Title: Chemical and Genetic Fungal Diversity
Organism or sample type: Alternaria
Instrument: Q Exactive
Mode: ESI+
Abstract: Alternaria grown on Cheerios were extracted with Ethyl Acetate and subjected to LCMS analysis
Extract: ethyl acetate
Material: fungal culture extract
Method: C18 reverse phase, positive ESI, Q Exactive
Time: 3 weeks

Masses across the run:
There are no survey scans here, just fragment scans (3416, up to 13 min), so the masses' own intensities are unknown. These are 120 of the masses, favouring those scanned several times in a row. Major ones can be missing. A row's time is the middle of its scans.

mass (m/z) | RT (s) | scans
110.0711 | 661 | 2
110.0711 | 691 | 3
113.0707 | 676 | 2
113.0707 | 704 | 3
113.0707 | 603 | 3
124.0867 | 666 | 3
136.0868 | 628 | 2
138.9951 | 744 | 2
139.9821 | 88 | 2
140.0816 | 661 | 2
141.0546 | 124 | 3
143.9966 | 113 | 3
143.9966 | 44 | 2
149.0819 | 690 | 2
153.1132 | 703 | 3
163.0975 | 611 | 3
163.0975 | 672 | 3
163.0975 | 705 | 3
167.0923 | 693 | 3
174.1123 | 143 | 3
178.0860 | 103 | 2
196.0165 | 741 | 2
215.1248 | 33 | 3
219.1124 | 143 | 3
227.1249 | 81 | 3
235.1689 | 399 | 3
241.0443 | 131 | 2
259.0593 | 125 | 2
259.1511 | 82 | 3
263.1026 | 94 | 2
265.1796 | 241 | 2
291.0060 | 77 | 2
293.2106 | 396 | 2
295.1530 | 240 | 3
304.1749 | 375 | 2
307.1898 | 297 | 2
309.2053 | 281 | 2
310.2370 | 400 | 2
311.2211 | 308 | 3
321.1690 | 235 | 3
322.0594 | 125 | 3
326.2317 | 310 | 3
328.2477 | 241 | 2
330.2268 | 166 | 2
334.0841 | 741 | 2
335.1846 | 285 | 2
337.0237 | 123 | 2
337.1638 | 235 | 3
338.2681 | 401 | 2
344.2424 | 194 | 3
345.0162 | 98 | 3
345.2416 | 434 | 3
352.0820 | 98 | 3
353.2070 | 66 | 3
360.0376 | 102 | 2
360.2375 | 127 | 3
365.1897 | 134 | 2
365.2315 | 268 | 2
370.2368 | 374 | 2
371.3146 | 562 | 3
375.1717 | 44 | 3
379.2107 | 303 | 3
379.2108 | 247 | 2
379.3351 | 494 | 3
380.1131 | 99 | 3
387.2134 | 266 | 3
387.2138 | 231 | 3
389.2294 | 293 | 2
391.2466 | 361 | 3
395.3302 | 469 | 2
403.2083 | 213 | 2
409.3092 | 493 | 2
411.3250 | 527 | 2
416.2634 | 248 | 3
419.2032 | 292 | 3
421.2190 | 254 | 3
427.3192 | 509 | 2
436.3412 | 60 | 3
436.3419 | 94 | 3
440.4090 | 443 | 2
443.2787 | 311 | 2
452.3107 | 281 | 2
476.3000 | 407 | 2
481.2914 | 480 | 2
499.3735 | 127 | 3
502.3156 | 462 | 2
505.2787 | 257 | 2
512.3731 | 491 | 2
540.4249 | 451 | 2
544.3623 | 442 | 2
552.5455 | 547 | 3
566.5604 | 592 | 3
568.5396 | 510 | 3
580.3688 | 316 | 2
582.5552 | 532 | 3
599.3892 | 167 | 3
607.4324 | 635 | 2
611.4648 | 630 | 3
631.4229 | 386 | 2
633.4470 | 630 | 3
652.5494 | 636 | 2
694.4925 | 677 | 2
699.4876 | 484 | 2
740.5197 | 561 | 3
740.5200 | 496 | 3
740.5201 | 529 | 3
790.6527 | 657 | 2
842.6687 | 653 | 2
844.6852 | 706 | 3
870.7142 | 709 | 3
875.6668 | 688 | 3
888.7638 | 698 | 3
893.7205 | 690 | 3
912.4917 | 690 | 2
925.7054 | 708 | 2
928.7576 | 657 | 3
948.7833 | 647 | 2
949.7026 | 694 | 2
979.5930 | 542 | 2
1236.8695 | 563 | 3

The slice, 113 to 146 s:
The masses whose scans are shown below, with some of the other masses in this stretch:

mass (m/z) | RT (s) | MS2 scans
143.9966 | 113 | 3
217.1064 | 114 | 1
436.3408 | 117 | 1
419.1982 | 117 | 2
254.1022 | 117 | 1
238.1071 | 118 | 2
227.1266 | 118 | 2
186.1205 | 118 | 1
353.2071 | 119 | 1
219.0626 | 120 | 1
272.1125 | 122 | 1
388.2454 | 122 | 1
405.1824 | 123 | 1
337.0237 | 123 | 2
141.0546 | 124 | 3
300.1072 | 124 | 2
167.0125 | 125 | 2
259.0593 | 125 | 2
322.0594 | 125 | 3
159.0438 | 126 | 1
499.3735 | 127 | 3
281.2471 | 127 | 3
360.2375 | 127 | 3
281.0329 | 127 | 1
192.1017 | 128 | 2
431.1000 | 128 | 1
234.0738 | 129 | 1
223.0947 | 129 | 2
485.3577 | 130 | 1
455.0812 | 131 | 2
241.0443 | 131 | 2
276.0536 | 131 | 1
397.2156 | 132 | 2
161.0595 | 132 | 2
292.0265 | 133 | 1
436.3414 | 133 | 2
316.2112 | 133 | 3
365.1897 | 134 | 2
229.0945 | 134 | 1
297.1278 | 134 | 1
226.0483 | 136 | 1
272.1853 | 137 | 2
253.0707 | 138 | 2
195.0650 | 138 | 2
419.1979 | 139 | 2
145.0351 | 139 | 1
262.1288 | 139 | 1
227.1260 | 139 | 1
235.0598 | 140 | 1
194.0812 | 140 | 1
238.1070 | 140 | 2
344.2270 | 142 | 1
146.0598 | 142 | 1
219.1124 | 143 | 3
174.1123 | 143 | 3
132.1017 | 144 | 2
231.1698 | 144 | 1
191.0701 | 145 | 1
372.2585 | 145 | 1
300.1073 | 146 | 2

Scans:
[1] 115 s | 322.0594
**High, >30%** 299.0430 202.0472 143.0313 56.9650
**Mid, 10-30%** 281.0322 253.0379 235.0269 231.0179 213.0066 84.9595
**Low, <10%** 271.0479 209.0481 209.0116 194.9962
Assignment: Probably not a sample metabolite as such: calcium adduct ion, CaC13H16NO6+. Estimated probability 0.72.

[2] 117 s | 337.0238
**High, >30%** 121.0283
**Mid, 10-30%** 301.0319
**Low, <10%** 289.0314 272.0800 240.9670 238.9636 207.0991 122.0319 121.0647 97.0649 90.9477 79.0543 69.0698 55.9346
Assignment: Probably not a sample metabolite as such: iron adduct ion, FeC13H15NO6+. A better scan would help confirm this. Estimated probability 0.81.

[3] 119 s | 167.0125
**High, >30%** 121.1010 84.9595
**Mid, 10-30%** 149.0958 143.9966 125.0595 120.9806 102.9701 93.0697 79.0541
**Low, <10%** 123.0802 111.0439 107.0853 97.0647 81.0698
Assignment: Probably not a sample metabolite as such: calcium adduct ion, CaC5H7N2O2+. A better scan would help confirm this. Estimated probability 0.87.

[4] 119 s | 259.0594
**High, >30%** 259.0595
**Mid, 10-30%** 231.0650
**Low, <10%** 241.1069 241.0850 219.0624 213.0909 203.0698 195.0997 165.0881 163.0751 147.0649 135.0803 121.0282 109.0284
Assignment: Mass differences fit CO to 231.0650. By mass alone: 147.0649 C6H11O4+, 135.0803 C9H11O+, 109.0284 C6H5O2+. No formula scored well. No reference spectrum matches.

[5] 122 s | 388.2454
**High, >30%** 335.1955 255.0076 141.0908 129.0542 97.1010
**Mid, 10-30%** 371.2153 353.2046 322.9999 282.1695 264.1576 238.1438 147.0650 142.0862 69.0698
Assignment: Ion C18H34N3O6+, likely [M+NH4]+ of C18H30N2O6; structure open. Estimated probability 0.76.
Peaks: 69.0698 C5H9+; 97.1010 C7H13+; 129.0542 C6H9O3+; 141.0908 C8H13O2+; 142.0862 C7H12NO2+; 147.0650 C6H11O4+; 238.1438 C13H20NO3+ (C5H14N2O3 lost); 282.1695 C15H24NO4+ (C3H10N2O2 lost); 335.1955 C18H27N2O4+ (2 H2O + NH3 lost)

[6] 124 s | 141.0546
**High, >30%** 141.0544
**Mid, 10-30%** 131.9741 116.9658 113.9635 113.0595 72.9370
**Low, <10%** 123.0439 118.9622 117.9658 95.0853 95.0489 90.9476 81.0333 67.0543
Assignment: Best ion formula, uncertain: C7H9O3+.

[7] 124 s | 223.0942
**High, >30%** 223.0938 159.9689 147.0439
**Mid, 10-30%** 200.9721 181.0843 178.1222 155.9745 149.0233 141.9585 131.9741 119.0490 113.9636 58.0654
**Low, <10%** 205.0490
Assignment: Best ion formula, uncertain: C10H16NaO4+. A better scan would help confirm this.

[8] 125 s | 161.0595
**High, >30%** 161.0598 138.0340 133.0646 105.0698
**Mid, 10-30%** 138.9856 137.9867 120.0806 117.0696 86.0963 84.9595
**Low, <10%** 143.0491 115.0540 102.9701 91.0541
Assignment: Mass differences fit H2O to 143.0491, CO to 133.0646, CO2 to 117.0696, CH2O2 to 115.0540. By mass alone: 117.0696 C9H9+, 115.0540 C9H7+, 105.0698 C8H9+, 91.0541 C7H7+, 86.0963 C5H12N+. Often a marker: 86.0963 (leucine or isoleucine immonium); isomers are possible. No formula scored well. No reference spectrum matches.

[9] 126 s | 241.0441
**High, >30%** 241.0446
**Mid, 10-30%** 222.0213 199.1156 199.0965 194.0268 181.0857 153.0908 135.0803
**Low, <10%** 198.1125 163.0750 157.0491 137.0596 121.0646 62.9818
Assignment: No formula scored well. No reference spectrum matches.

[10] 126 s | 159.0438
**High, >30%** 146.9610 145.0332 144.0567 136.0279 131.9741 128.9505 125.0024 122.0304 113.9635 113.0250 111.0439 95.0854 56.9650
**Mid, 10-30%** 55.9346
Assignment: No formula scored well. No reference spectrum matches.

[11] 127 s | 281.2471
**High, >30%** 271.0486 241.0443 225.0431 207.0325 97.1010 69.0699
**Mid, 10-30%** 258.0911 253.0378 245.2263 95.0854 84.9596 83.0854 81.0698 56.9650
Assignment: The ion is C18H33O2+. A better scan would help confirm this. Much of the strong signal is not assigned to this ion.

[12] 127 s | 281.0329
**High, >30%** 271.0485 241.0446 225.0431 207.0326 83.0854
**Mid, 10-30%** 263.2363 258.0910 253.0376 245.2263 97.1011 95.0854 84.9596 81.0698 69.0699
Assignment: Reads as metal adduct ion. Estimated probability 0.88.

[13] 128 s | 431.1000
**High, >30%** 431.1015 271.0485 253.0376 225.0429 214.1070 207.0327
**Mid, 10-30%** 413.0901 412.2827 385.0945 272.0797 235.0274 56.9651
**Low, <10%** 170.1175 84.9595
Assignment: Mass differences fit H2O to 413.0901, CH2O2 to 385.0945. By mass alone: 170.1175 C9H16NO2+. No formula scored well. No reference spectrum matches.

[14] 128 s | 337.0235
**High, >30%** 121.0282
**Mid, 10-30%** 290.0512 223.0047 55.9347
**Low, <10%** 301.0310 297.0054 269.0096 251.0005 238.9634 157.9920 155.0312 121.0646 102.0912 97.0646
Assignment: Probably not a sample metabolite as such: calcium adduct ion, CaC10H16NO7Cl+. Estimated probability 0.55.

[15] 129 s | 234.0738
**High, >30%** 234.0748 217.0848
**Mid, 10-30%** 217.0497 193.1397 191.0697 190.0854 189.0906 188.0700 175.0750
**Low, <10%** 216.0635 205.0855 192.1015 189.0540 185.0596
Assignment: Mass differences fit H2O to 216.0635. No formula scored well. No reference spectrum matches.

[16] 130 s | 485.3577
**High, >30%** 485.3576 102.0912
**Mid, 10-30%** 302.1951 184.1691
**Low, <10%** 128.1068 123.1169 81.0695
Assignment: Likely CC1(C)CC(OC(=O)CCC(=O)OC2CC(C)(C)N(CCO)C(C)(C)C2)CC(C)(C)N1CCO (C26H48N2O6, [M+H]+). Estimated probability 0.72. Class: Piperidines.
Ranked candidates for C26H48N2O6 [M+H]+: CC1(C)CC(OC(=O)CCC(=O)OC2CC(C)(C)N(CCO)C(C)(C)C2)CC(C)(C)N1CCO 0.72; CCON1C(C)(C)CC(OC(=O)CCC(=O)OC2CC(C)(C)N(OCC)C(C)(C)C2)CC1(C)C 0.04; other 0.24
Peaks: 102.0912 C5H12NO+; 123.1169 C9H15+; 128.1068 C7H14NO+; 184.1691 C11H22NO+ from *C1CC(C)(C)N(CCO)C(C)(C)C1; 302.1951 C15H28NO5+ from *OC(=O)CCC(=O)OC1CC(C)(C)N(CCO)C(C)(C)C1; 485.3576 C26H49N2O6+ (precursor)

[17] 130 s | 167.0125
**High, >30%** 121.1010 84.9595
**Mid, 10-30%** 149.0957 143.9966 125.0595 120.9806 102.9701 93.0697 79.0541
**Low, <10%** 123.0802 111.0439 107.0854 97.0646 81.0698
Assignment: Probably not a sample metabolite as such: calcium adduct ion, CaC5H7N2O2+. A better scan would help confirm this. Estimated probability 0.87.

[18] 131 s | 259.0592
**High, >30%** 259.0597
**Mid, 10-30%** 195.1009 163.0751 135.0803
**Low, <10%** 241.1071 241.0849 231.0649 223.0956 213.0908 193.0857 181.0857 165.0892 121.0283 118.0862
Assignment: The ion is C14H11O5+. A better scan would help confirm this.

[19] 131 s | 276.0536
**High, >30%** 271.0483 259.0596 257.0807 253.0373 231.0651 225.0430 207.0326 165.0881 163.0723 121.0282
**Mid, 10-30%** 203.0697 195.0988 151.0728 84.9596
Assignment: No formula scored well. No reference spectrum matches.

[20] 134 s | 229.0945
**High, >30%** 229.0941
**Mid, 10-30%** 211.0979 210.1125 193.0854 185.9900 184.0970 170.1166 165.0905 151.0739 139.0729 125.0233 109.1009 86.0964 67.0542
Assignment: By mass alone: 109.1009 C8H13+, 86.0964 C5H12N+, 67.0542 C5H7+. Often a marker: 86.0964 (leucine or isoleucine immonium); isomers are possible. No formula scored well. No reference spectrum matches.

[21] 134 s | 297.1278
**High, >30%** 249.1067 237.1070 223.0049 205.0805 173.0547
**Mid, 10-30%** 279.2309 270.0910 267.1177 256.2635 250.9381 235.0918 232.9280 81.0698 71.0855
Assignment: Best ion formula, uncertain: C9H18N6NaO4+. Estimated probability 0.55.
Ranked candidates for C9H18N6O4 [M+Na]+: COCNc1nc(NCOC)nc(N(CO)CO)n1 0.08; COCN(COC)c1nc(N)nc(N(CO)CO)n1 0.07; COCN(CO)c1nc(N)nc(N(CO)COC)n1 (in silico) 0.07; other 0.78
Peaks: 71.0855 C5H11+; 173.0547 C6H9N2O4+ (C3H9N4Na lost); 205.0805 C6H10N6NaO+ (C3H8O3 lost); 235.0918 C7H12N6NaO2+ (C2H6O2 lost); 237.1070 C7H14N6NaO2+ (C2H4O2 lost); 249.1067 C8H14N6NaO2+ (CH4O2 lost); 267.1177 C8H16N6NaO3+ (CH2O lost)

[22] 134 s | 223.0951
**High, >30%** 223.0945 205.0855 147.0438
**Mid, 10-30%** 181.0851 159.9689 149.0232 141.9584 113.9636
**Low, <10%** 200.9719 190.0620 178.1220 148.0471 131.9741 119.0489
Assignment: Mass differences fit H2O to 205.0855, C2H2O to 181.0851. No formula scored well. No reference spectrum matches.

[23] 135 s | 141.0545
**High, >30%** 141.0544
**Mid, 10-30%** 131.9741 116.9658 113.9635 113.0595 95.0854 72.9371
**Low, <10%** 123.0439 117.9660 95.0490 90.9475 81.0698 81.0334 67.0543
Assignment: Mass differences fit H2O to 123.0439, CO to 113.0595, CH2O2 to 95.0490, C2H2O3 to 67.0543. By mass alone: 123.0439 C7H7O2+, 113.0595 C6H9O2+, 95.0490 C6H7O+, 81.0698 C6H9+, 81.0334 C5H5O+, 67.0543 C5H7+. No formula scored well. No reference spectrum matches.

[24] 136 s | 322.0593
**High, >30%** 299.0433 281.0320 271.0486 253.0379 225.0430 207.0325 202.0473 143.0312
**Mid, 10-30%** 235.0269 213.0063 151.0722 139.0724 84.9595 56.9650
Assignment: Reads as siloxane background ion. A better scan would help confirm this. Estimated probability 0.93.

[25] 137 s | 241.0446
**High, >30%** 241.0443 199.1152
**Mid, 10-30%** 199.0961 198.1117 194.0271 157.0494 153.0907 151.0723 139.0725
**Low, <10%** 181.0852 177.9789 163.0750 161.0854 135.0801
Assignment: By mass alone: 157.0494 C7H9O4+. No formula scored well. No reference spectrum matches.

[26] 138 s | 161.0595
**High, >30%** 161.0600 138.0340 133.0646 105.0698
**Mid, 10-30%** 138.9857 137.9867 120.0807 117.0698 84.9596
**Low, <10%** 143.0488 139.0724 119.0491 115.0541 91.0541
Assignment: Mass differences fit H2O to 143.0488, CO to 133.0646, CO2 to 117.0698, CH2O2 to 115.0541. By mass alone: 117.0698 C9H9+, 115.0541 C9H7+, 105.0698 C8H9+, 91.0541 C7H7+. No formula scored well. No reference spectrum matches.

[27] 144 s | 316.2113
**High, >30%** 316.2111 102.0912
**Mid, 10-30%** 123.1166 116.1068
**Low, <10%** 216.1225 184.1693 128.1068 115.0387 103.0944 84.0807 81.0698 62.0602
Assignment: [M+H]+ of C16H29NO5; a weak lead is COC(=O)CCC(=O)OCCN1C(C)(C)CC(O)CC1(C)C or something close to it. Estimated probability 0.52. Class: Fatty Acyls.
Ranked candidates for C16H29NO5 [M+H]+: COC(=O)CCC(=O)OCCN1C(C)(C)CC(O)CC1(C)C 0.21; C=C(CC(=O)OC)OOCCN1C(C)(C)CC(O)CC1(C)C 0.06; COC(=O)CCC(=O)OCCN1C(C)(C)CCC(O)C1(C)C 0.05; COC(=O)CCC(=O)OC1CC(C)(C)N(CCO)C(C)(C)C1 (in silico) 0.03; other 0.65
Peaks: 62.0602 C2H8NO+; 81.0698 C6H9+; 102.0912 C5H12NO+; 116.1068 C6H14NO+; 123.1166 C9H15+ (C7H15NO5 lost); 316.2111 C16H30NO5+ (precursor)

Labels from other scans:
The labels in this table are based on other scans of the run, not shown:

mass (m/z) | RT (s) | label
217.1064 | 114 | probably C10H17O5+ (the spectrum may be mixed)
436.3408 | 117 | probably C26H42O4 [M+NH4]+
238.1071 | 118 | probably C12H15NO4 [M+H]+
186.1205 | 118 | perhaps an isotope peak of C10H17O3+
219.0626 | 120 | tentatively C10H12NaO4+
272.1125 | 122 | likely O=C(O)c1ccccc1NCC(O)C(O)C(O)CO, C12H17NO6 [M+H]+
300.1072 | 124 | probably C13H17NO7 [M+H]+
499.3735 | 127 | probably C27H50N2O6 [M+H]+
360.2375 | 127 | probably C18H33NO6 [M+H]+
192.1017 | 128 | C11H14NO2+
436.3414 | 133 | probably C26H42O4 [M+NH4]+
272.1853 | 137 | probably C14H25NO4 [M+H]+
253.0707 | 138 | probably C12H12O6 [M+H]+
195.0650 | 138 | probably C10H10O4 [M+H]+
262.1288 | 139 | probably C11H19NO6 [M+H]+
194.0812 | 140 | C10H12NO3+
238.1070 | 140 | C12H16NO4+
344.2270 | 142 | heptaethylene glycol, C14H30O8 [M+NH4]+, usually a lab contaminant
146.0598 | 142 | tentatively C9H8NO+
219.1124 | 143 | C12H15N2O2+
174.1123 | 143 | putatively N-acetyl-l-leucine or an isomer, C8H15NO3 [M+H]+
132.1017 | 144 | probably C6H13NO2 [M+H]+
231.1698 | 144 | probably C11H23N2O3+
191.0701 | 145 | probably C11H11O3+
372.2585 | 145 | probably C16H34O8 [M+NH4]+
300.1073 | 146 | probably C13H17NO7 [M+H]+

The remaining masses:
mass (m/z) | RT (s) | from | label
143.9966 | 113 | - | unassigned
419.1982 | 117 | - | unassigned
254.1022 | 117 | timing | probably [M+H-H2O]+ of the molecule that gives 272.1125 (likely O=C(O)c1ccccc1NCC(O)C(O)C(O)CO)
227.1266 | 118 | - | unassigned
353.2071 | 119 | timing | probably [M+H-H2O]+ of the molecule that gives 388.2454 (C18H30N2O6)
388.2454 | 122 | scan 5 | probably C18H30N2O6 [M+NH4]+
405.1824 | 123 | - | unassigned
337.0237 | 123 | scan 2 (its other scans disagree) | probably an iron adduct ion
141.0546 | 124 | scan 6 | tentatively C7H9O3+
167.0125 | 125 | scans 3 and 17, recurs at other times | probably a calcium adduct ion (perhaps background, or a peak's tail)
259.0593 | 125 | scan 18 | probably C14H11O5+
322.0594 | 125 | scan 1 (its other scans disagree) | probably a calcium adduct ion
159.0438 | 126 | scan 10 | unassigned
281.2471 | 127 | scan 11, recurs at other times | probably C18H33O2+ (the spectrum may be mixed) (perhaps background, or a peak's tail)
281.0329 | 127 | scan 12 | probably a metal adduct ion
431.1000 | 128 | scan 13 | unassigned
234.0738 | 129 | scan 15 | unassigned
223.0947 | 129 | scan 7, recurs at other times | tentatively C10H16NaO4+ (perhaps background, or a peak's tail)
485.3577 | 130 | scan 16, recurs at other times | likely CC1(C)CC(OC(=O)CCC(=O)OC2CC(C)(C)N(CCO)C(C)(C)C2)CC(C)(C)N1CCO, C26H48N2O6 [M+H]+, usually a lab contaminant (perhaps background, or a peak's tail)
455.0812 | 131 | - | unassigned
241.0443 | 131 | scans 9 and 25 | unassigned
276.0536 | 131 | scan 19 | unassigned
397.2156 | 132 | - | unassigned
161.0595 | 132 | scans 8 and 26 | unassigned
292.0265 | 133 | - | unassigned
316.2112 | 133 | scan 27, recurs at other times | tentatively COC(=O)CCC(=O)OCCN1C(C)(C)CC(O)CC1(C)C or an isomer, C16H29NO5 [M+H]+, usually a lab contaminant (perhaps background, or a peak's tail)
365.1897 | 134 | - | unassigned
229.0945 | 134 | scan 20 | unassigned
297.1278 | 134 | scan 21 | tentatively C9H18N6NaO4+
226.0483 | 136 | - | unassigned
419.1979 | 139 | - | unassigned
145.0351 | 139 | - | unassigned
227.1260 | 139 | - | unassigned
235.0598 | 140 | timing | probably [M+H-H2O]+ of the molecule that gives 253.0707 (C12H12O6)

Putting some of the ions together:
- At 122 s, 2 masses probably come from one molecule, likely O=C(O)c1ccccc1NCC(O)C(O)C(O)CO (C12H17NO6): 272.1125 [M+H]+ and 254.1022 [M+H-H2O]+.
- At 122 s, 2 masses probably come from one molecule, C18H30N2O6: 388.2454 [M+NH4]+ and 353.2071 [M+H-H2O]+.
- At 138 s, 2 masses probably come from one molecule, C12H12O6: 253.0707 [M+H]+ and 235.0598 [M+H-H2O]+.